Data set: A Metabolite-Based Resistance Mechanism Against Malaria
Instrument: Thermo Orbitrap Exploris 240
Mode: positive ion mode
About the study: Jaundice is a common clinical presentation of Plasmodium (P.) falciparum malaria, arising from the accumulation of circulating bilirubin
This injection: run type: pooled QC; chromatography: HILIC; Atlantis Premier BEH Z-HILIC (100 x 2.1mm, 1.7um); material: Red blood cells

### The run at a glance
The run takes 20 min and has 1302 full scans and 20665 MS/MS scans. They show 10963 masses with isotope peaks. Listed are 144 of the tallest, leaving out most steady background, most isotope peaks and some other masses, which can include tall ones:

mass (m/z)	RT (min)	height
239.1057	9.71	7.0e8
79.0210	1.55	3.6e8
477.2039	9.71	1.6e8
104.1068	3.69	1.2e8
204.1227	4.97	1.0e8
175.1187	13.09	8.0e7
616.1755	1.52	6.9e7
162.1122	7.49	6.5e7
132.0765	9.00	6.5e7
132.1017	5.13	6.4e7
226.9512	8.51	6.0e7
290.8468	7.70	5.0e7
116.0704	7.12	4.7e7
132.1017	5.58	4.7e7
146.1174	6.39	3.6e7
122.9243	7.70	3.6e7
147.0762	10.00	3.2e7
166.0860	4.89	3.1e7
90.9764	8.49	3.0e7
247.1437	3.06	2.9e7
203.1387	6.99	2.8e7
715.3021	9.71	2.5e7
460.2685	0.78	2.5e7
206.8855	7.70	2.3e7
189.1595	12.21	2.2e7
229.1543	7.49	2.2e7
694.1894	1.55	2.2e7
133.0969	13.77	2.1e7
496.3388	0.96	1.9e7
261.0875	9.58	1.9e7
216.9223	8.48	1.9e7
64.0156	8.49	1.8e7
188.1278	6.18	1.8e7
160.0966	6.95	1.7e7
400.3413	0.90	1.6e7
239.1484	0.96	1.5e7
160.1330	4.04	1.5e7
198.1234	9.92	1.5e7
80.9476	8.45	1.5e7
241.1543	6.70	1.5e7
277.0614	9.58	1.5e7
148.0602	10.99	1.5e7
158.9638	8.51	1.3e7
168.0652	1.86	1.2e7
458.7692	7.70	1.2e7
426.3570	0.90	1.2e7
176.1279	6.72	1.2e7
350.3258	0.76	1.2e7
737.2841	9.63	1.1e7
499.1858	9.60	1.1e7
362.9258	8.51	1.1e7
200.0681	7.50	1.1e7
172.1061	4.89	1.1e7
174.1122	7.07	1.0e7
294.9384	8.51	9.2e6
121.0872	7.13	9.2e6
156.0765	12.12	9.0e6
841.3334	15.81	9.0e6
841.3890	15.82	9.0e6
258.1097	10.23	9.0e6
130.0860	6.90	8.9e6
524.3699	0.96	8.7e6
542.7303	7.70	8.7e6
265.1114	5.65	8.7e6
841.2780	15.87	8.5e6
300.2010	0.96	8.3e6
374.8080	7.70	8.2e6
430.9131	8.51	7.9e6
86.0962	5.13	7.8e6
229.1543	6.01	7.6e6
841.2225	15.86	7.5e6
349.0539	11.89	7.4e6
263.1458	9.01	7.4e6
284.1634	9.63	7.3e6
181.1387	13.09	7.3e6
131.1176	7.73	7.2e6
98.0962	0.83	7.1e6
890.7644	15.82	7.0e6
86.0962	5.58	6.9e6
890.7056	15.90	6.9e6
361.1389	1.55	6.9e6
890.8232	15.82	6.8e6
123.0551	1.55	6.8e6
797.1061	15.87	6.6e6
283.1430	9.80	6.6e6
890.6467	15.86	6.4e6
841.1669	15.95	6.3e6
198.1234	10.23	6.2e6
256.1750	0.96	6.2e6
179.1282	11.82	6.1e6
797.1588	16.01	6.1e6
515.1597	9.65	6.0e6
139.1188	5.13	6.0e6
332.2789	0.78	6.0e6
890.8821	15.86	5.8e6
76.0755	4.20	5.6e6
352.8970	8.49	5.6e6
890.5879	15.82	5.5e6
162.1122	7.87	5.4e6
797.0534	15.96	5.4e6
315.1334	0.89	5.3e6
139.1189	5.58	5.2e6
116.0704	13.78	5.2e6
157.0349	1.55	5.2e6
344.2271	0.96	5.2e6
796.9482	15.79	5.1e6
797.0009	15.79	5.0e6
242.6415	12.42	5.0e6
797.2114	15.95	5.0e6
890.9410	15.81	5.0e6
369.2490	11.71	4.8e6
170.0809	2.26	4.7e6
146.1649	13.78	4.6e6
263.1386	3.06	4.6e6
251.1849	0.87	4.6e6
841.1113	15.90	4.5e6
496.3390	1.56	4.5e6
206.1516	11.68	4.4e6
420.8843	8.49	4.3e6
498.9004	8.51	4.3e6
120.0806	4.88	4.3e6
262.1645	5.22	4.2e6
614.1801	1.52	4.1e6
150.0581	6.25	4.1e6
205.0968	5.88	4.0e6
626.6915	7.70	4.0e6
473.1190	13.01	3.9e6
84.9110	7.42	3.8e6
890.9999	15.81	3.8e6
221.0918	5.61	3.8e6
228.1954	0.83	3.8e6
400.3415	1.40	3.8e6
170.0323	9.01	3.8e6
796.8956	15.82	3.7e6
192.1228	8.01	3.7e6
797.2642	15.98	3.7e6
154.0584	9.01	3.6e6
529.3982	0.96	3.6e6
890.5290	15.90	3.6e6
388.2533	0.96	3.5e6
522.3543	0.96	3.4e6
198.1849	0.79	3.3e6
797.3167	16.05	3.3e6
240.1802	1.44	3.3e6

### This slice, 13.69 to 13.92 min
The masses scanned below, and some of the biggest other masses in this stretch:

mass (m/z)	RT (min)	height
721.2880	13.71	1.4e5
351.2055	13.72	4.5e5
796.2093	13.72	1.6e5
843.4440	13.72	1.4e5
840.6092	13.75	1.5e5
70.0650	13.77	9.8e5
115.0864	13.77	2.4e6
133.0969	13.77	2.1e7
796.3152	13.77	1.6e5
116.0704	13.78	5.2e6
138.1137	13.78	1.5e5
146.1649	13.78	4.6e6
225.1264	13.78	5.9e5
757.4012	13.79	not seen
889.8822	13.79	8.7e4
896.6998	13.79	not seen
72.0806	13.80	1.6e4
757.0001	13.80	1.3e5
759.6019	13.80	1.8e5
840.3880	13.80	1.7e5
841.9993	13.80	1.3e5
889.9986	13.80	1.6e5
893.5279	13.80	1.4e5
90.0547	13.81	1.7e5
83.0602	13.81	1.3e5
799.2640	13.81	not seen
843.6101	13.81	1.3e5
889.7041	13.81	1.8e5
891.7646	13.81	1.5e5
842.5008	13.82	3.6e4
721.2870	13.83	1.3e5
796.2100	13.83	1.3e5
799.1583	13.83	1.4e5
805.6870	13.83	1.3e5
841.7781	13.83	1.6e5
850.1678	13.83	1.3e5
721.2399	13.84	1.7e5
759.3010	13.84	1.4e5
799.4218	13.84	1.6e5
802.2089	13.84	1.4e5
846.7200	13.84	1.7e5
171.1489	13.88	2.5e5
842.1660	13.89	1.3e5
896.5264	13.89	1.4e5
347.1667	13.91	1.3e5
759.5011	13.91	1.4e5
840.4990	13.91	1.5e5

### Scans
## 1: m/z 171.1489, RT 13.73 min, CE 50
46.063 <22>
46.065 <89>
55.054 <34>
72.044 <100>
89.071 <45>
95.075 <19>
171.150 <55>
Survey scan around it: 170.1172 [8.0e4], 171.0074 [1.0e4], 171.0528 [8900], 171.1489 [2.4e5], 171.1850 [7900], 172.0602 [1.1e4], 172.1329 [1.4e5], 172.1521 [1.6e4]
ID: [M+H]+ of C9H18N2O, probably 3-Cyclohexyl-1,1-dimethylurea, CN(C)C(=O)NC1CCCCC1. Likely class: Organic carbonic acids and derivatives.
Chance of each structure for C9H18N2O [M+H]+: 3-Cyclohexyl-1,1-dimethylurea, CN(C)C(=O)NC1CCCCC1 86%; none of these 14%
Fragment ions: m/z 171.150 C9H19N2O+ (precursor); m/z 89.071 C3H9N2O+ (C6H10 lost); m/z 72.044 C3H6NO+ (C6H13N lost); m/z 55.054 C4H7+; m/z 46.065 C2H8N+

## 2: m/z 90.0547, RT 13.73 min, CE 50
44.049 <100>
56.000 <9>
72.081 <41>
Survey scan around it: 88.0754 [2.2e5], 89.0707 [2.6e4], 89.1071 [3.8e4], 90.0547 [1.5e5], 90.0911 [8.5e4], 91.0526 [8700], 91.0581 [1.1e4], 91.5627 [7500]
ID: Ion C3H8NO2+, likely [M+H]+ of C3H7NO2; structure open.
Chance of each structure for C3H7NO2 [M+H]+: beta-Alanine, NCCC(=O)O 14%; Alanine, CC(N)C(=O)O 4%; Sarcosine, CNCC(=O)O 4%; none of these 78%
Fragment ions: m/z 44.049 C2H6N+ (CH2O2 lost)

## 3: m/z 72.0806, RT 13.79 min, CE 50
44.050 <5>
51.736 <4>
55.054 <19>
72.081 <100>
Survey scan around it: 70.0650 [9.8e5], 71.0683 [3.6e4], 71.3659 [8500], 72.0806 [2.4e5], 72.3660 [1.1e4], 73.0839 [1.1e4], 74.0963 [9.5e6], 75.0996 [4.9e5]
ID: Ion C4H10N+, likely [M+H]+ of C4H9N; structure open.
Chance of each structure: Pyrrolidine, C1CCNC1 as [M+H]+ 22%; 1-aminobutan-2-ol, CCC(O)CN as [M+H-H2O]+ 3%; none of these 75%
Fragment ions: m/z 72.081 C4H10N+ (precursor); m/z 55.054 C4H7+ (NH3 lost); m/z 44.050 C2H6N+ (C2H4 lost)

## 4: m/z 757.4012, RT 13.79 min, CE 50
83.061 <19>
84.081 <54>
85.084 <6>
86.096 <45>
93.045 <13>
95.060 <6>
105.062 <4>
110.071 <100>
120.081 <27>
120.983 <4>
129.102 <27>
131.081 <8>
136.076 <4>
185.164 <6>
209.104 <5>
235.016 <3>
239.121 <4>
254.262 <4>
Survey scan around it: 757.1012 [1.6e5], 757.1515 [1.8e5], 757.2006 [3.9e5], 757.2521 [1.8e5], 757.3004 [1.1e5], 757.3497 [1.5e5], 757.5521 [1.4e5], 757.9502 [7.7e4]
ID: By mass alone: 131.081 C5H11N2O2+, 129.102 C6H13N2O+, 120.081 C8H10N+, 110.071 C5H8N3+, 95.060 C5H7N2+, 93.045 C5H5N2+, 86.096 C5H12N+, 84.081 C5H10N+, 83.061 C4H7N2+. Formula: undetermined. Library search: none.

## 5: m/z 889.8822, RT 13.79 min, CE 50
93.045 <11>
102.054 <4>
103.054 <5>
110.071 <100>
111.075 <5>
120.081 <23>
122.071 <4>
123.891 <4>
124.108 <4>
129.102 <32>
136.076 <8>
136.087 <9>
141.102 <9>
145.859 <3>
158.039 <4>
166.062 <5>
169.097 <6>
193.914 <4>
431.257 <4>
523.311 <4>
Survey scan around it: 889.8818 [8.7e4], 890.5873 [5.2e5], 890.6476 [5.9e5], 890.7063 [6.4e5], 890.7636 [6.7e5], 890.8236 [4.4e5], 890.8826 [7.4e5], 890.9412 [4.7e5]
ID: By mass alone: 169.097 C8H13N2O2+, 141.102 C7H13N2O+, 129.102 C6H13N2O+, 120.081 C8H10N+, 110.071 C5H8N3+, 93.045 C5H5N2+. Formula: undetermined. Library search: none. The spectrum may be mixed.

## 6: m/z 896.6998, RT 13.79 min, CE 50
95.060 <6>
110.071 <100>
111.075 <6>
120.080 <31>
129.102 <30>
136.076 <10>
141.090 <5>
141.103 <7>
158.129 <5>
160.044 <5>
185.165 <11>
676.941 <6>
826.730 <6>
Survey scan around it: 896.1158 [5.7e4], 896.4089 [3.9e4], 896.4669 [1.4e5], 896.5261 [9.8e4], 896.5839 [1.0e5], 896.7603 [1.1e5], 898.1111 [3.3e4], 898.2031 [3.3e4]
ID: By mass alone: 158.129 C7H16N3O+, 136.076 C8H10NO+, 129.102 C6H13N2O+, 120.080 C8H10N+, 110.071 C5H8N3+, 95.060 C5H7N2+. Formula: undetermined. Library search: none.

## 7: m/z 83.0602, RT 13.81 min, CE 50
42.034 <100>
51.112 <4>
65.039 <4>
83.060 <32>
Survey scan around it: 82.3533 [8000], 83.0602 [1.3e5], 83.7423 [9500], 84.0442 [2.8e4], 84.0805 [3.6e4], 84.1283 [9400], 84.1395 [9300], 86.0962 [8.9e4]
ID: Composition C4H7N2+; not identified further. A better scan would help confirm this.
Fragment ions: m/z 83.060 C4H7N2+ (precursor); m/z 42.034 C2H4N+ (C2H3N lost)

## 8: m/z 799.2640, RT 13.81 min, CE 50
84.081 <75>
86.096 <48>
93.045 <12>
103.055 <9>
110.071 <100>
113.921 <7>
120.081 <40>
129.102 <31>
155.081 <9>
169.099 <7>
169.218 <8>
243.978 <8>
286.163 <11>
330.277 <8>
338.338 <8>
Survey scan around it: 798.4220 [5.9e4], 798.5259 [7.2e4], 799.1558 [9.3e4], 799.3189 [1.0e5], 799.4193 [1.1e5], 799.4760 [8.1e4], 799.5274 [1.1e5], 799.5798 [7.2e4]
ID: By mass alone: 155.081 C7H11N2O2+, 129.102 C6H13N2O+, 120.081 C8H10N+, 110.071 C5H8N3+, 103.055 C8H7+, 93.045 C5H5N2+, 86.096 C5H12N+, 84.081 C5H10N+. Formula: undetermined. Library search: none.

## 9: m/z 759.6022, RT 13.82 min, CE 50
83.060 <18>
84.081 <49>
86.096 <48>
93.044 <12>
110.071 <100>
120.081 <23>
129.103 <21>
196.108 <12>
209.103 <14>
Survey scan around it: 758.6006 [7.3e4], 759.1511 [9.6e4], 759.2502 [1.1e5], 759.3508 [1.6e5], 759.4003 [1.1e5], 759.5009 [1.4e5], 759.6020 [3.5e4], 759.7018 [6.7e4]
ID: By mass alone: 129.103 C6H13N2O+, 120.081 C8H10N+, 110.071 C5H8N3+, 93.044 C5H5N2+, 86.096 C5H12N+, 84.081 C5H10N+, 83.060 C4H7N2+. Formula: undetermined. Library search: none. The spectrum may be mixed.

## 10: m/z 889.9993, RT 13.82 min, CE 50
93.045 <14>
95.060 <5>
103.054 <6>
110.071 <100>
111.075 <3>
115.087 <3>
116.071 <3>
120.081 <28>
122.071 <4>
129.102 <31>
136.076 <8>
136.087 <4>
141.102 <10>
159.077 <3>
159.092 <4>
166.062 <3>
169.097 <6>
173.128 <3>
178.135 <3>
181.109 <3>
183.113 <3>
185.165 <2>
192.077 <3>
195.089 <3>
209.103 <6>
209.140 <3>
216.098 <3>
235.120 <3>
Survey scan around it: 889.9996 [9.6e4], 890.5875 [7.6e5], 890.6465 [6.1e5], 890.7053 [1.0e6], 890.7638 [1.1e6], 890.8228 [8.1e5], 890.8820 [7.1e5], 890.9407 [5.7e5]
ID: By mass alone: 169.097 C8H13N2O2+, 141.102 C7H13N2O+, 136.076 C8H10NO+, 129.102 C6H13N2O+, 120.081 C8H10N+, 110.071 C5H8N3+, 103.054 C8H7+, 93.045 C5H5N2+. Formula: undetermined. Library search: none. The spectrum may be mixed.

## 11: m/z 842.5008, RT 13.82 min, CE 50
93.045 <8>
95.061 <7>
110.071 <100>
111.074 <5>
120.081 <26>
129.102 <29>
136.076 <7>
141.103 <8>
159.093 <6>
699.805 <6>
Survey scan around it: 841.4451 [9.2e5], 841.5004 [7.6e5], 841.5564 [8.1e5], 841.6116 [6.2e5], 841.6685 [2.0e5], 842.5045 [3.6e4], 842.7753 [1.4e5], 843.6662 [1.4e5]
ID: By mass alone: 136.076 C8H10NO+, 129.102 C6H13N2O+, 120.081 C8H10N+, 110.071 C5H8N3+, 95.061 C5H7N2+, 93.045 C5H5N2+. Formula: undetermined. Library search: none. The spectrum may be mixed.

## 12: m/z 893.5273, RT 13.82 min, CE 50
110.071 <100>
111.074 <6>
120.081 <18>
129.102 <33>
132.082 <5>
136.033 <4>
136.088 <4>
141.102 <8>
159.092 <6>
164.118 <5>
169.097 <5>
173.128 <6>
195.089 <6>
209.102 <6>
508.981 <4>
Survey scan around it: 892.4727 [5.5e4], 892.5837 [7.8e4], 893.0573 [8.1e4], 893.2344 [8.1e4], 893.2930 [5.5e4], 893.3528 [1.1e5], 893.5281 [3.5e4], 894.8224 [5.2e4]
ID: By mass alone: 169.097 C8H13N2O2+, 159.092 C10H11N2+, 141.102 C7H13N2O+, 129.102 C6H13N2O+, 120.081 C8H10N+, 110.071 C5H8N3+. Formula: undetermined. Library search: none. The spectrum may be mixed.

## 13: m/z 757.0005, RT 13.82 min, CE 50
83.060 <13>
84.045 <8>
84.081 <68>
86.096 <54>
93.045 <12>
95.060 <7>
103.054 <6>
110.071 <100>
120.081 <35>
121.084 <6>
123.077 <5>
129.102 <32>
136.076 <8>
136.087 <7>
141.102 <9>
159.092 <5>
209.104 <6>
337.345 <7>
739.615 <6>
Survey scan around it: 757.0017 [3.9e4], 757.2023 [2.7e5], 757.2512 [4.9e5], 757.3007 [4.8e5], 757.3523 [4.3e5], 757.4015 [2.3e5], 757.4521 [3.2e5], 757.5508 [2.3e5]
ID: By mass alone: 159.092 C10H11N2+, 141.102 C7H13N2O+, 136.076 C8H10NO+, 129.102 C6H13N2O+, 120.081 C8H10N+, 110.071 C5H8N3+, 103.054 C8H7+, 95.060 C5H7N2+, 93.045 C5H5N2+, 86.096 C5H12N+, 84.081 C5H10N+, 84.045 C4H6NO+, 83.060 C4H7N2+. Formula: undetermined. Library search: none. The spectrum may be mixed.

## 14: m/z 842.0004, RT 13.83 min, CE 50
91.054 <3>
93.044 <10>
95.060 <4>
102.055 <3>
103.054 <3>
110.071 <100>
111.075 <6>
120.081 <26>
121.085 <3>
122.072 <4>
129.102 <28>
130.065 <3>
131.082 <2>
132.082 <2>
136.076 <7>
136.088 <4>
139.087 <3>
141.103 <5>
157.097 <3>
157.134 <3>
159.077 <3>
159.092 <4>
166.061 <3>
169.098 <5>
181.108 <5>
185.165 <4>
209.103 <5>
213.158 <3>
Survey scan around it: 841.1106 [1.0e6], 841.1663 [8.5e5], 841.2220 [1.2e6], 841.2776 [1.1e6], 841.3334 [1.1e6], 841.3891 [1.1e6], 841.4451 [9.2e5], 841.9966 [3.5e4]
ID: By mass alone: 136.076 C8H10NO+, 129.102 C6H13N2O+, 120.081 C8H10N+, 110.071 C5H8N3+, 93.044 C5H5N2+. Formula: undetermined. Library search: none. The spectrum may be mixed.

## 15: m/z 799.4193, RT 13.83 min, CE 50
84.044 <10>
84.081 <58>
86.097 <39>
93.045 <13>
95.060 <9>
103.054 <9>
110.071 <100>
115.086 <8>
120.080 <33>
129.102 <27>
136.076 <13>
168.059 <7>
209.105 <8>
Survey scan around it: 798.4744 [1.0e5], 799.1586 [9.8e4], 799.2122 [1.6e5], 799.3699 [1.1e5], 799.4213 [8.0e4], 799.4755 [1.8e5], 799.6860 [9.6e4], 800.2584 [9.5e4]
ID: By mass alone: 136.076 C8H10NO+, 129.102 C6H13N2O+, 120.080 C8H10N+, 115.086 C5H11N2O+, 110.071 C5H8N3+, 103.054 C8H7+, 95.060 C5H7N2+, 93.045 C5H5N2+, 86.097 C5H12N+, 84.081 C5H10N+, 84.044 C4H6NO+. Formula: undetermined. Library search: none. The spectrum may be mixed.

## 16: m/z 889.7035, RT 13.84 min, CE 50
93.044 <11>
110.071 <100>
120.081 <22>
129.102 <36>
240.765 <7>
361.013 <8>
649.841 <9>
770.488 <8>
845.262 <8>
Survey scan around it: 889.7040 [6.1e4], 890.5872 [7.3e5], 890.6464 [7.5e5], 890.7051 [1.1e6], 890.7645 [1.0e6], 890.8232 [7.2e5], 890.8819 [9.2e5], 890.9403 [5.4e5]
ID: By mass alone: 129.102 C6H13N2O+, 120.081 C8H10N+, 110.071 C5H8N3+, 93.044 C5H5N2+. Formula: undetermined. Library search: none. The spectrum may be mixed.

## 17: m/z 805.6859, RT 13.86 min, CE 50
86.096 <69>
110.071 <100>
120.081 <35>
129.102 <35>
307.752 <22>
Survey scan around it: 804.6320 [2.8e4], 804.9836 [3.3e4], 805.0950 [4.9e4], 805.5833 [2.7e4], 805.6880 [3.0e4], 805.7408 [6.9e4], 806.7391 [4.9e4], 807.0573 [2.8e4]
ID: By mass alone: 129.102 C6H13N2O+, 120.081 C8H10N+, 110.071 C5H8N3+, 86.096 C5H12N+. Formula: undetermined. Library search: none. The spectrum may be mixed.

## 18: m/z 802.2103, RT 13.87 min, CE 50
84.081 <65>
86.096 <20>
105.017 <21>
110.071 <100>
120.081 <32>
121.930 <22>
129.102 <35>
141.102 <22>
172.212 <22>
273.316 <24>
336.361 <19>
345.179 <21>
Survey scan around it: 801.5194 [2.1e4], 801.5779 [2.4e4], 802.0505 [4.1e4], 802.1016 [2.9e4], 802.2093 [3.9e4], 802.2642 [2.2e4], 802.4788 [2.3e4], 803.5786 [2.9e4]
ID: By mass alone: 141.102 C7H13N2O+, 129.102 C6H13N2O+, 110.071 C5H8N3+, 86.096 C5H12N+, 84.081 C5H10N+. Formula: undetermined. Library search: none. The spectrum may be mixed.

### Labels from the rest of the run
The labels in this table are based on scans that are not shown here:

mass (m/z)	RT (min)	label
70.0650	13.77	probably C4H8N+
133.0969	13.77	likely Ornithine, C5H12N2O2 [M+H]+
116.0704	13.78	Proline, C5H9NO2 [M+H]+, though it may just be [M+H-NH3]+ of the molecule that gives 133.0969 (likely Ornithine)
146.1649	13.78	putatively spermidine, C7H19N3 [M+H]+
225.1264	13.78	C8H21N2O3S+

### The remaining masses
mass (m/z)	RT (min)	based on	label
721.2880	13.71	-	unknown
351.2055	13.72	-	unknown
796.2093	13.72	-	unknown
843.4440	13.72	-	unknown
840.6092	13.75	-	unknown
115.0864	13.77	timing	probably [M+H-H2O]+ of the molecule that gives 133.0969 (likely Ornithine)
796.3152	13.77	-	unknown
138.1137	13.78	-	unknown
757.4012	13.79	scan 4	unknown
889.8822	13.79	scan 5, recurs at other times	unknown (perhaps background, or a peak's tail)
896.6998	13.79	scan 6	unknown
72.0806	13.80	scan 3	probably C4H9N [M+H]+
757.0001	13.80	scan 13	unknown
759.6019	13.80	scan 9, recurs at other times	unknown (perhaps background, or a peak's tail)
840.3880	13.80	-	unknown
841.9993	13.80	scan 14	unknown
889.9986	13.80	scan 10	unknown
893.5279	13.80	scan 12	unknown
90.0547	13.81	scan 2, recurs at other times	probably C3H7NO2 [M+H]+ (perhaps background, or a peak's tail)
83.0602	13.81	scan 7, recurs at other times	probably C4H7N2+ (perhaps background, or a peak's tail)
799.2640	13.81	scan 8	unknown
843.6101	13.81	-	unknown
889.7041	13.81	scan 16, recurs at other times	unknown (perhaps background, or a peak's tail)
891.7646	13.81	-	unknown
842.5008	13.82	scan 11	unknown
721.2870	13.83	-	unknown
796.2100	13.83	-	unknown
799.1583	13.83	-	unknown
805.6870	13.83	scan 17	unknown
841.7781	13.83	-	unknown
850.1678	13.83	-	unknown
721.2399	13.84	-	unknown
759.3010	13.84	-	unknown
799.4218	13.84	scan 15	unknown
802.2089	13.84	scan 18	unknown
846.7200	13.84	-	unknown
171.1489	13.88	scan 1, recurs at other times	likely 3-Cyclohexyl-1,1-dimethylurea, C9H18N2O [M+H]+ (perhaps background, or a peak's tail)
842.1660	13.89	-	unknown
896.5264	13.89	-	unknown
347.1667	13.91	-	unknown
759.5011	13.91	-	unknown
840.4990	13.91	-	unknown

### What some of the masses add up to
- At 13.77 min, 2 masses probably come from one molecule, likely Ornithine (C5H12N2O2): 133.0969 [M+H]+ and 115.0864 [M+H-H2O]+.